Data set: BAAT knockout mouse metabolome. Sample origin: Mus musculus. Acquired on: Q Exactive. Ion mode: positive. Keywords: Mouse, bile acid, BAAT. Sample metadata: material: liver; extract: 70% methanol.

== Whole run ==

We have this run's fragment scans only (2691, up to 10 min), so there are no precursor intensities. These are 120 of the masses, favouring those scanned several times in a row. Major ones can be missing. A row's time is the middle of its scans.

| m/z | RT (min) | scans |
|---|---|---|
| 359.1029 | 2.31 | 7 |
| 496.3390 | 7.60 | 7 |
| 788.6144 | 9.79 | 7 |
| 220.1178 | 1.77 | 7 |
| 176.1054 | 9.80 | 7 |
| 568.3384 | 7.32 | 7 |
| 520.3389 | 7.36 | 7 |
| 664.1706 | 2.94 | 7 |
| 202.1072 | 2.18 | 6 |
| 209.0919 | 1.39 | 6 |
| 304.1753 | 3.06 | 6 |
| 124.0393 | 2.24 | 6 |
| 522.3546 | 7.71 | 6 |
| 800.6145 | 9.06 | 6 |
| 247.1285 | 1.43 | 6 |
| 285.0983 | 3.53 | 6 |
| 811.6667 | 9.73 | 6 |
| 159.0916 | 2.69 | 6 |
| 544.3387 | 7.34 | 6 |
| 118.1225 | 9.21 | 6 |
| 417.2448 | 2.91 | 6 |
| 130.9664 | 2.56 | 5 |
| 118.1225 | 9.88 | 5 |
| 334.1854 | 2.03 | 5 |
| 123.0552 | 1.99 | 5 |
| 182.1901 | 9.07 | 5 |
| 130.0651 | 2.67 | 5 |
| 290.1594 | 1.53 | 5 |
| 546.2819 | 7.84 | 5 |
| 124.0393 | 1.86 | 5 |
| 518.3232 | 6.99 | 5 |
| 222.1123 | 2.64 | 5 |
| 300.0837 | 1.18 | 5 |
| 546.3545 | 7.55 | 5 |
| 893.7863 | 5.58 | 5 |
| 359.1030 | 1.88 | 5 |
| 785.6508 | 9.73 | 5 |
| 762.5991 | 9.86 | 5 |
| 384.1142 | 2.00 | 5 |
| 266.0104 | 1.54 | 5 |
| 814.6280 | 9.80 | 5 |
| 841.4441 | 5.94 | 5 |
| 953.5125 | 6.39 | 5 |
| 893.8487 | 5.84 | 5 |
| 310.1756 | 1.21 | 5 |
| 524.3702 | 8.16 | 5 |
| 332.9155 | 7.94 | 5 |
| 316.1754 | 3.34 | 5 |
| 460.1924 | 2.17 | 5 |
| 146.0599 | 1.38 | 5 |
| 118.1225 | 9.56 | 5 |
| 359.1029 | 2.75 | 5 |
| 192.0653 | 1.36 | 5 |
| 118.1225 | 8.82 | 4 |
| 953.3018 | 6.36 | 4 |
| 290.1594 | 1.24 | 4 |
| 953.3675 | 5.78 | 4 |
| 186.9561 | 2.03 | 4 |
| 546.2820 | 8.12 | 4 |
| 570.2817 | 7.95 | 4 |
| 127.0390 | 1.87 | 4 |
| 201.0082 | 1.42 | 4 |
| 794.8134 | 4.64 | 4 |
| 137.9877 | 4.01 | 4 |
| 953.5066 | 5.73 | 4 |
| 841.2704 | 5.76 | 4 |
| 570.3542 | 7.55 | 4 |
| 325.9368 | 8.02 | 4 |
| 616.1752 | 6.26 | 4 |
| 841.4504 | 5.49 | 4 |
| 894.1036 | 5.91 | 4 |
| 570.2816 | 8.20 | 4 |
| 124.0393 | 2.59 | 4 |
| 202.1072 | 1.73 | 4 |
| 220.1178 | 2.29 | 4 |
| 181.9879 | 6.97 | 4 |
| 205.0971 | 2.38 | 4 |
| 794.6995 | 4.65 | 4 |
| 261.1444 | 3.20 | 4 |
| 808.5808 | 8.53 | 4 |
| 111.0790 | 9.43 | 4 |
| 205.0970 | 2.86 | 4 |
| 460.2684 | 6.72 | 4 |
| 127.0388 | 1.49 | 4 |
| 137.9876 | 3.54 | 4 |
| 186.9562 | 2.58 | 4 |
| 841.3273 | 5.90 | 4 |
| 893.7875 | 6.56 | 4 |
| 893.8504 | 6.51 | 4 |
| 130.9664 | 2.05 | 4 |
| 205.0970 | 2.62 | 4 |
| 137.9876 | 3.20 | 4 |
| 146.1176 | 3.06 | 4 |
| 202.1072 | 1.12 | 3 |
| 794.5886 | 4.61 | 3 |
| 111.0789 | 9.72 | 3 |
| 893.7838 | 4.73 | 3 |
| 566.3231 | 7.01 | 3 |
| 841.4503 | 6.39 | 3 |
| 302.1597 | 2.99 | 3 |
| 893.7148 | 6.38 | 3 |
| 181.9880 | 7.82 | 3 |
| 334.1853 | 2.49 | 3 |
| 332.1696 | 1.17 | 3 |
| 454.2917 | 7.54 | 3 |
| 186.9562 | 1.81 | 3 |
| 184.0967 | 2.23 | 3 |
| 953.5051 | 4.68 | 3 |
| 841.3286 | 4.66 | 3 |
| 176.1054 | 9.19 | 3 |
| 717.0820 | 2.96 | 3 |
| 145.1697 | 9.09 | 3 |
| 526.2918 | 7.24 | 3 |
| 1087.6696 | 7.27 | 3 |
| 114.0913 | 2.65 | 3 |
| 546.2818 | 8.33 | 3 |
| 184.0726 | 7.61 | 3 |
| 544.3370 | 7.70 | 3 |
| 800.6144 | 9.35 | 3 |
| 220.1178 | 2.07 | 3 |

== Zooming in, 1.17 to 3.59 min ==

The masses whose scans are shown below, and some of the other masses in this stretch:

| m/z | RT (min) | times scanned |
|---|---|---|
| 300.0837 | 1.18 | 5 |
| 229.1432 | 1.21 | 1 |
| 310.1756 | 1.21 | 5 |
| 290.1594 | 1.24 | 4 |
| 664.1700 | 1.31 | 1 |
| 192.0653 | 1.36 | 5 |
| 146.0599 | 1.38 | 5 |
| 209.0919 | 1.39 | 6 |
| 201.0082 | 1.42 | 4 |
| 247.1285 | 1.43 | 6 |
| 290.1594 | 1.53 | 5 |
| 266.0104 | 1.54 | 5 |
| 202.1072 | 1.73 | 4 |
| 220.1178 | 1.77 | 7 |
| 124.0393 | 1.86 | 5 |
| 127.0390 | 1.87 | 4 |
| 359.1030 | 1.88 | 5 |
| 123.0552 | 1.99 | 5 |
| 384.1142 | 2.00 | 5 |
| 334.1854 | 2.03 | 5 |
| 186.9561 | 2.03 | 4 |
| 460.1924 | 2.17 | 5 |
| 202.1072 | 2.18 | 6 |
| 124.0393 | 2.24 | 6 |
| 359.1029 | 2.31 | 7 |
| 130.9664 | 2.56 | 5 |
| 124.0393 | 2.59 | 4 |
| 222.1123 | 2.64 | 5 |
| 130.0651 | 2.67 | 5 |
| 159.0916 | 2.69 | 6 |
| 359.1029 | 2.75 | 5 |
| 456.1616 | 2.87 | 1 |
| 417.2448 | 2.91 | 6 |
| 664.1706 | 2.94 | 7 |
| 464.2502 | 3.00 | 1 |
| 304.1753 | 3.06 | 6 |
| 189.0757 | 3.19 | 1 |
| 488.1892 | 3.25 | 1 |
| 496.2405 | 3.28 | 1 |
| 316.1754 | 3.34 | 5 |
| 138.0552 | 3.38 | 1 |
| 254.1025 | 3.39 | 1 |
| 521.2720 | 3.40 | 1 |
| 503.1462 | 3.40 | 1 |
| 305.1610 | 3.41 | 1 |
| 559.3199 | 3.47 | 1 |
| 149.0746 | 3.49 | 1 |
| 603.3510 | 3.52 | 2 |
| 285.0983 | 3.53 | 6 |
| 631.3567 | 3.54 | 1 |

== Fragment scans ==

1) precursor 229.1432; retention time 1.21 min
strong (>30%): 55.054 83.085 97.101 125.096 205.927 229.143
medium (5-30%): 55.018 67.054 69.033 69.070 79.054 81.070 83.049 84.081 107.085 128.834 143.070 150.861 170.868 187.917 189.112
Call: Losses from the precursor: C5H8O4 to 97.101, C6H10O4 to 83.085. By mass alone: 125.096 C8H13O+, 107.085 C8H11+, 97.101 C7H13+, 84.081 C5H10N+, 83.085 C6H11+, 83.049 C5H7O+, 81.070 C6H9+, 79.054 C6H7+, 69.070 C5H9+, 69.033 C4H5O+, 67.054 C5H7+, 55.054 C4H7+, 55.018 C3H3O+.

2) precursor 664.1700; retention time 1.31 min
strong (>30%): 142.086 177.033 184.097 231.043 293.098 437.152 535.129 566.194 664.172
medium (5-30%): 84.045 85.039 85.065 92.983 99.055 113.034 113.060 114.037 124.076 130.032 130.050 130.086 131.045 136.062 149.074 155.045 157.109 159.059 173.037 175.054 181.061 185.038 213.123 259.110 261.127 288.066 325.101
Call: Losses from the precursor: H3PO4 to 566.194, C5H7NO3 to 535.129. By mass alone: 155.045 C6H7N2O3+, 142.086 C7H12NO2+, 136.062 C5H6N5+, 130.086 C6H12NO2+, 130.050 C5H8NO3+, 124.076 C7H10NO+, 113.060 C6H9O2+, 113.034 C4H5N2O2+, 99.055 C4H7N2O+, 85.065 C5H9O+, 85.039 C3H5N2O+, 84.045 C4H6NO+.

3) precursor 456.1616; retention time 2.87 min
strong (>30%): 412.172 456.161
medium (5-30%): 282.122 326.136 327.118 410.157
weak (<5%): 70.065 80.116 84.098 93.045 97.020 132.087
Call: Composition C20H22N7O6+; not identified further. Confidence 0.93. Likely class: Pteridines and derivatives.
Peak assignments:
m/z 70.065 C4H8N+
m/z 93.045 C5H5N2+
m/z 282.122 C14H14N6O+•
m/z 326.136 C15H16N7O2+ (C5H6O4 lost)
m/z 327.118 C12H17N5O6+•
m/z 410.157 C19H20N7O4+ (CH2O2 lost)
m/z 412.172 C19H22N7O4+ (CO2 lost)
m/z 456.161 C20H22N7O6+ (precursor)

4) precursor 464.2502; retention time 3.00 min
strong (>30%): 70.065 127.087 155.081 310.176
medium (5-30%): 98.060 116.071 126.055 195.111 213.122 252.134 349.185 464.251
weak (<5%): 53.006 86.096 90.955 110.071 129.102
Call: [M+H]+ of C22H33N5O6; probably NCC(=O)N1CCCC1C(=O)N1CCCC1C(=O)N1CCCC1C(=O)N1CCCC1C(=O)O or a near isomer. Confidence 0.74. Likely class: Polypeptides.
Peak assignments:
m/z 70.065 C4H8N+
m/z 98.060 C5H8NO+
m/z 110.071 C5H8N3+
m/z 116.071 C5H10NO2+
m/z 126.055 C6H8NO2+
m/z 127.087 C6H11N2O+
m/z 155.081 C7H11N2O2+
m/z 213.122 C10H17N2O3+
m/z 252.134 C12H18N3O3+
m/z 310.176 C15H24N3O4+ (C7H10N2O2 lost)
m/z 464.251 C22H34N5O6+ (precursor)

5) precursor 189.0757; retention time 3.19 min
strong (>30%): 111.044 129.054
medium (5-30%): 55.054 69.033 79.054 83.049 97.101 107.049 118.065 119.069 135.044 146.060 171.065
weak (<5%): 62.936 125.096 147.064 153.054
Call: C8H13O5+; most likely C8H12O5 as [M+H]+. No structure assigned. Confidence 0.72.
Possible structures for C8H12O5 [M+H]+ (probability):
41% 2-[(2S,5R)-5-(carboxymethyl)oxolan-2-yl]acetic acid, O=C(O)CC1CCC(CC(=O)O)O1
59% not listed
Peak assignments:
m/z 55.054 C4H7+ (C4H6O5 lost)
m/z 69.033 C4H5O+ (C4H8O4 lost)
m/z 79.054 C6H7+ (C2H6O5 lost)
m/z 83.049 C5H7O+ (C3H6O4 lost)
m/z 107.049 C7H7O+
m/z 111.044 C6H7O2+ (C2H6O3 lost)
m/z 129.054 C6H9O3+ (C2H4O2 lost)
m/z 135.044 C8H7O2+ (3 H2O lost)
m/z 153.054 C8H9O3+ (2 H2O lost)
m/z 171.065 C8H11O4+ (H2O lost)

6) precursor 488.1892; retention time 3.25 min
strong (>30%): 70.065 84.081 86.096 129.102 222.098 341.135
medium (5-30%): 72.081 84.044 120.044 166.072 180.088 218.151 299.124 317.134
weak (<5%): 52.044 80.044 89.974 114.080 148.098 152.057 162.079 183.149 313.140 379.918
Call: C21H26N7O7+; most likely C21H25N7O7 as [M+H]+. No structure assigned. Confidence 0.94.
Possible structures for C21H25N7O7 [M+H]+ (probability):
45% CC(=O)N1c2c(nc(N)[nH]c2=O)NCC1CNc1ccc(C(=O)NC(CCC(=O)O)C(=O)O)cc1
8% Nc1nc2c(c(=O)[nH]1)N(C=O)C(CCNc1ccc(C(=O)NC(CCC(=O)O)C(=O)O)cc1)CN2
5% CC(=O)Nc1nc2c(c(=O)[nH]1)NC(CNc1ccc(C(=O)NC(CCC(=O)O)C(=O)O)cc1)CN2 (in silico)
42% not listed
Peak assignments:
m/z 70.065 C4H8N+
m/z 72.081 C4H10N+
m/z 84.044 C4H6NO+
m/z 84.081 C5H10N+
m/z 86.096 C5H12N+
m/z 120.044 C7H6NO+
m/z 152.057 C5H6N5O+
m/z 166.072 C6H8N5O+
m/z 180.088 C7H10N5O+
m/z 183.149 C10H19N2O+
m/z 222.098 C9H12N5O2+

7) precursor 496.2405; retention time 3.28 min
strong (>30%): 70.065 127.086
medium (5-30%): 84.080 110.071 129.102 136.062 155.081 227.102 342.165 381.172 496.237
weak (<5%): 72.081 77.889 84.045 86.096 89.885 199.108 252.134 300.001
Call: C22H34N5O8+; most likely C22H33N5O8 as [M+H]+. No structure assigned. Confidence 0.96. Likely class: Polypeptides.
Possible structures for C22H33N5O8 [M+H]+ (probability):
20% NCC(=O)N1CCCC1C(=O)N1CCCC1C(=O)NC(CCC(=O)O)C(=O)N1CCCC1C(=O)O (in silico)
80% not listed
Peak assignments:
m/z 70.065 C4H8N+
m/z 84.080 C5H10N+
m/z 86.096 C5H12N+
m/z 110.071 C5H8N3+
m/z 127.086 C6H11N2O+
m/z 136.062 C5H6N5+
m/z 155.081 C7H11N2O2+
m/z 199.108 C9H15N2O3+
m/z 227.102 C10H15N2O4+
m/z 342.165 C15H24N3O6+ (C7H10N2O2 lost)
m/z 496.237 C22H34N5O8+ (precursor)

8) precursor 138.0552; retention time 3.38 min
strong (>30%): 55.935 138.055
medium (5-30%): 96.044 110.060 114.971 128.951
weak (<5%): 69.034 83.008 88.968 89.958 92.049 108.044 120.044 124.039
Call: Composition C7H8NO2+; not identified further.

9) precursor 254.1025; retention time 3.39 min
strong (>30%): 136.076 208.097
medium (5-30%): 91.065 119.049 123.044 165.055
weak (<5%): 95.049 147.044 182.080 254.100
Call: [M+H]+ of C12H15NO5; best candidate, uncertain: N-Lactoyl-tyrosine (N-Lac-Tyr), CC(O)C(=O)NC(Cc1ccc(O)cc1)C(=O)O. Confidence 0.64.
Possible structures for C12H15NO5 [M+H]+ (probability):
64% N-Lactoyl-tyrosine (N-Lac-Tyr), CC(O)C(=O)NC(Cc1ccc(O)cc1)C(=O)O
36% not listed
Peak assignments:
m/z 119.049 C8H7O+ (C4H9NO4 lost)
m/z 123.044 C7H7O2+ (C5H9NO3 lost)
m/z 165.055 C9H9O3+ (C3H7NO2 lost)
m/z 182.080 C9H12NO3+ (C3H4O2 lost)
m/z 208.097 C11H14NO3+ (CH2O2 lost)
m/z 254.100 C12H16NO5+ (precursor)

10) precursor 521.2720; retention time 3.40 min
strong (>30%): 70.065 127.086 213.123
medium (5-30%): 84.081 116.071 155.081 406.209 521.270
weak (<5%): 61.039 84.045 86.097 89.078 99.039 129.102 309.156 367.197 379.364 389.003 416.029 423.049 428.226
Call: [M+H]+ of C24H36N6O7; probably NCC(=O)N1CCCC1C(=O)N1CCCC1C(=O)NCC(=O)N1CCCC1C(=O)N1CCCC1C(=O)O or a near isomer. Confidence 0.76.
Peak assignments:
m/z 70.065 C4H8N+
m/z 84.081 C5H10N+
m/z 86.097 C5H12N+
m/z 116.071 C5H10NO2+
m/z 127.086 C6H11N2O+
m/z 155.081 C7H11N2O2+
m/z 213.123 C10H17N2O3+
m/z 367.197 C17H27N4O5+ (C7H10N2O2 lost)
m/z 406.209 C19H28N5O5+ (C5H9NO2 lost)
m/z 521.270 C24H37N6O7+ (precursor)

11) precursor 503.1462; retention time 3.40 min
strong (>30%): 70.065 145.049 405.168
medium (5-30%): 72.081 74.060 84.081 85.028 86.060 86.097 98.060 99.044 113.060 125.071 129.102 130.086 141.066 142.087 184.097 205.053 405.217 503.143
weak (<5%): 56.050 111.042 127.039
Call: By mass alone: 145.049 C6H9O4+, 142.087 C7H12NO2+, 141.066 C6H9N2O2+, 130.086 C6H12NO2+, 125.071 C6H9N2O+, 113.060 C6H9O2+, 99.044 C5H7O2+, 98.060 C5H8NO+, 86.097 C5H12N+, 86.060 C4H8NO+, 85.028 C4H5O2+, 84.081 C5H10N+, 74.060 C3H8NO+, 72.081 C4H10N+, 70.065 C4H8N+.

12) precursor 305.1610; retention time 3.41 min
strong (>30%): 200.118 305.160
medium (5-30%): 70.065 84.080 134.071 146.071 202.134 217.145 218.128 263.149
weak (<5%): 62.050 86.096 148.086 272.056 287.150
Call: Ranked ion formulas (unconfirmed): C15H21N4O3+ 0.76. If right, neutral C15H20N4O3, [M+H]+. If C15H21N4O3+: assigned ions: 287.150 C15H19N4O2+, 263.149 C13H19N4O2+, 218.128 C12H16N3O+, 217.145 C12H17N4+, 202.134 C12H16N3+, 200.118 C12H14N3+, 146.071 C8H8N3+, 134.071 C7H8N3+, 86.096 C5H12N+, 84.080 C5H10N+, 70.065 C4H8N+.

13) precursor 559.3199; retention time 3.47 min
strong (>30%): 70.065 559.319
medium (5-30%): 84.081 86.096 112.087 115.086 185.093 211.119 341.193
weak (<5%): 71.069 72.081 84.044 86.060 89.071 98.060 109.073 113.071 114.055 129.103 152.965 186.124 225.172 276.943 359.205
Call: By mass alone: 115.086 C5H11N2O+, 114.055 C5H8NO2+, 112.087 C5H10N3+, 89.071 C3H9N2O+, 86.096 C5H12N+, 86.060 C4H8NO+, 84.081 C5H10N+, 84.044 C4H6NO+, 70.065 C4H8N+.

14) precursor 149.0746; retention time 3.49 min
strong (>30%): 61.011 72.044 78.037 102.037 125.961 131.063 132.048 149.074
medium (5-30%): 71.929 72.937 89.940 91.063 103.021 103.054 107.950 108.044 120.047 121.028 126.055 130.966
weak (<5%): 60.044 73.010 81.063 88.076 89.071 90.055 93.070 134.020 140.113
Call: Likely 3-amino-N-(2-sulfanylethyl)propanamide, NCCC(=O)NCCS (C5H12N2OS, [M+H]+). Confidence 0.77. Likely class: Carboxylic acids and derivatives.
Possible structures for C5H12N2OS [M+H]+ (probability):
77% 3-amino-N-(2-sulfanylethyl)propanamide, NCCC(=O)NCCS
23% not listed
Peak assignments:
m/z 61.011 C2H5S+ (C3H8N2O lost)
m/z 72.044 C3H6NO+ (C2H7NS lost)
m/z 78.037 C2H8NS+ (C3H5NO lost)
m/z 102.037 C4H8NS+ (CH5NO lost)
m/z 103.021 C4H7OS+ (CH6N2 lost)
m/z 120.047 C4H10NOS+ (CH3N lost)
m/z 131.063 C5H11N2S+ (H2O lost)
m/z 132.048 C5H10NOS+ (NH3 lost)
m/z 149.074 C5H13N2OS+ (precursor)

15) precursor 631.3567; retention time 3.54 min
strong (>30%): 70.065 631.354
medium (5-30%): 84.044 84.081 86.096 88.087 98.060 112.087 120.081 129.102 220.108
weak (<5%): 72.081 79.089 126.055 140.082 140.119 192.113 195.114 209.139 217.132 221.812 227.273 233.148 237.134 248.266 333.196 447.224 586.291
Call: Tentative composition C30H47N8O7+. Confidence 0.58.
Peak assignments:
m/z 70.065 C4H8N+
m/z 84.044 C4H6NO+
m/z 84.081 C5H10N+
m/z 86.096 C5H12N+
m/z 88.087 C3H10N3+
m/z 98.060 C5H8NO+
m/z 112.087 C5H10N3+
m/z 126.055 C6H8NO2+
m/z 140.119 C7H14N3+
m/z 192.113 C10H14N3O+
m/z 209.139 C10H17N4O+
m/z 217.132 C13H17N2O+
m/z 220.108 C11H14N3O2+
m/z 237.134 C11H17N4O2+
m/z 631.354 C30H47N8O7+ (precursor)

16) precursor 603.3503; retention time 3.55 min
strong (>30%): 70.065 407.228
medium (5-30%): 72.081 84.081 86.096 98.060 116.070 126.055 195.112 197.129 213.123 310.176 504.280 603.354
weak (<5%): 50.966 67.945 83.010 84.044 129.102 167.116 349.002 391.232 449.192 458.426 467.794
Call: [M+H]+ of C30H46N6O7; probably CC(C)C(N)C(=O)N1CCCC1C(=O)N1CCCC1C(=O)N1CCCC1C(=O)N1CCCC1C(=O)N1CCCC1C(=O)O or a near isomer. Confidence 0.76. Likely class: Polypeptides.
Peak assignments:
m/z 70.065 C4H8N+
m/z 72.081 C4H10N+
m/z 84.081 C5H10N+
m/z 86.096 C5H12N+
m/z 98.060 C5H8NO+
m/z 116.070 C5H10NO2+
m/z 126.055 C6H8NO2+
m/z 195.112 C10H15N2O2+
m/z 197.129 C10H17N2O2+
m/z 213.123 C10H17N2O3+
m/z 310.176 C15H24N3O4+
m/z 391.232 C20H31N4O4+
m/z 407.228 C20H31N4O5+ (C10H16N2O2 lost)
m/z 504.280 C25H38N5O6+ (C5H9NO lost)
m/z 603.354 C30H47N6O7+ (precursor)

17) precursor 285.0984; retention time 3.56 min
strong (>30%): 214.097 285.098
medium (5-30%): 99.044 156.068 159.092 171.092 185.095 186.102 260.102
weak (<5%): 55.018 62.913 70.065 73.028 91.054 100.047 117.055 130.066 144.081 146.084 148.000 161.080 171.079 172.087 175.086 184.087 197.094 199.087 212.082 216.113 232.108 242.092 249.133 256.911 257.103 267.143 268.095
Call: By mass alone: 171.092 C11H11N2+, 159.092 C10H11N2+, 117.055 C5H9O3+, 99.044 C5H7O2+, 73.028 C3H5O2+.

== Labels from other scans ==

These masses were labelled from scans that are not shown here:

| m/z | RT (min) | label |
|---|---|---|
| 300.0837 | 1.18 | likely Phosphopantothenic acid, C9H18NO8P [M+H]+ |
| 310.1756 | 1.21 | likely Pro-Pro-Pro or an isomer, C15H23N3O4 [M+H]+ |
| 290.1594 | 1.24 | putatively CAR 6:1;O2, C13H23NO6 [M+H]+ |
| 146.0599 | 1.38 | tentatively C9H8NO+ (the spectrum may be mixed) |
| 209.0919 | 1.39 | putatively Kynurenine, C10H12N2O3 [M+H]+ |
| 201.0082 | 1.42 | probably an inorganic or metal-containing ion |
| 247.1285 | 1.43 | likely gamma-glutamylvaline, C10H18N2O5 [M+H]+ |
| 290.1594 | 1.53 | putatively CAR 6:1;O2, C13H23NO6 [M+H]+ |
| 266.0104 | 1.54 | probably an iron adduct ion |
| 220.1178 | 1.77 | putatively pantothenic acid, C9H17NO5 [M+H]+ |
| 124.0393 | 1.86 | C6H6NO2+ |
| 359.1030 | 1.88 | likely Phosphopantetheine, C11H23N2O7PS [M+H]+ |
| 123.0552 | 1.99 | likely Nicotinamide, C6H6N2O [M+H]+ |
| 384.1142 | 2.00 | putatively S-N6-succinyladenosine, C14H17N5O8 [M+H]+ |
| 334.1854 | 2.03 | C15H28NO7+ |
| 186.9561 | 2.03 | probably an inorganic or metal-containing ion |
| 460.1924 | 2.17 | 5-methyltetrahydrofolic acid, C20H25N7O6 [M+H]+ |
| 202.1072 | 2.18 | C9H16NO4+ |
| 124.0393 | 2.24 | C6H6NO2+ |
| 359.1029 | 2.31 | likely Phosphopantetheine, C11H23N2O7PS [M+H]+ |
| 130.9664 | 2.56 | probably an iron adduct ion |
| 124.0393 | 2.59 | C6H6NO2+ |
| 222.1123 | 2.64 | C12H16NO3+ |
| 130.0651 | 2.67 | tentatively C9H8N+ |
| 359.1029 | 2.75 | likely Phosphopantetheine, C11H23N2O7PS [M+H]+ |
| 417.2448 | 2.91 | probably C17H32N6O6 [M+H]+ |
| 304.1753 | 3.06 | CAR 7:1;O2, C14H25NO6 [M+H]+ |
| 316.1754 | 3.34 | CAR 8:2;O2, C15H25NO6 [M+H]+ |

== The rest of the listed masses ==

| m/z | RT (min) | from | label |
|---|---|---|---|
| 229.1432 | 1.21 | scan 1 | not assigned |
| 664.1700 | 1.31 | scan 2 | not assigned |
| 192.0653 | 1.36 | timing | probably [M+H-NH3]+ of the molecule that gives 209.0919 (putatively Kynurenine) |
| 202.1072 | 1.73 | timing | probably [M+H-H2O]+ of the molecule that gives 220.1178 (putatively pantothenic acid) |
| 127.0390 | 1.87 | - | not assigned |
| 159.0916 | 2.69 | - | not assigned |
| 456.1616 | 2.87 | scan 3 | C20H22N7O6+ |
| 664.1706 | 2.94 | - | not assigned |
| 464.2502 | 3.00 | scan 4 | likely NCC(=O)N1CCCC1C(=O)N1CCCC1C(=O)N1CCCC1C(=O)N1CCCC1C(=O)O or an isomer, C22H33N5O6 [M+H]+ |
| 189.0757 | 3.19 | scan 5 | probably C8H12O5 [M+H]+ |
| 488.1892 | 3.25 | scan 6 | probably C21H25N7O7 [M+H]+ |
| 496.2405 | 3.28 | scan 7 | probably C22H33N5O8 [M+H]+ |
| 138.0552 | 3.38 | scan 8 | probably C7H8NO2+ |
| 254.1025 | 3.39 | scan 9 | tentatively N-Lactoyl-tyrosine (N-Lac-Tyr), C12H15NO5 [M+H]+ |
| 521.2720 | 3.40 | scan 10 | likely NCC(=O)N1CCCC1C(=O)N1CCCC1C(=O)NCC(=O)N1CCCC1C(=O)N1CCCC1C(=O)O or an isomer, C24H36N6O7 [M+H]+ |
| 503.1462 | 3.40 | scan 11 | not assigned |
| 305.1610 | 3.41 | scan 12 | not assigned |
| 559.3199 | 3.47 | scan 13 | not assigned |
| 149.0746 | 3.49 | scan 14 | likely 3-amino-N-(2-sulfanylethyl)propanamide, C5H12N2OS [M+H]+ |
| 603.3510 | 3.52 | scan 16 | likely CC(C)C(N)C(=O)N1CCCC1C(=O)N1CCCC1C(=O)N1CCCC1C(=O)N1CCCC1C(=O)N1CCCC1C(=O)O or an isomer, C30H46N6O7 [M+H]+ |
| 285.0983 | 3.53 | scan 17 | not assigned |
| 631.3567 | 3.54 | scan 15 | tentatively C30H47N8O7+ |

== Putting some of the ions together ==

- At 1.39 min, 2 masses probably come from one molecule, putatively Kynurenine (C10H12N2O3): 209.0919 [M+H]+ and 192.0653 [M+H-NH3]+.
- At 1.77 min, 2 masses probably come from one molecule, putatively pantothenic acid (C9H17NO5): 220.1178 [M+H]+ and 202.1072 [M+H-H2O]+.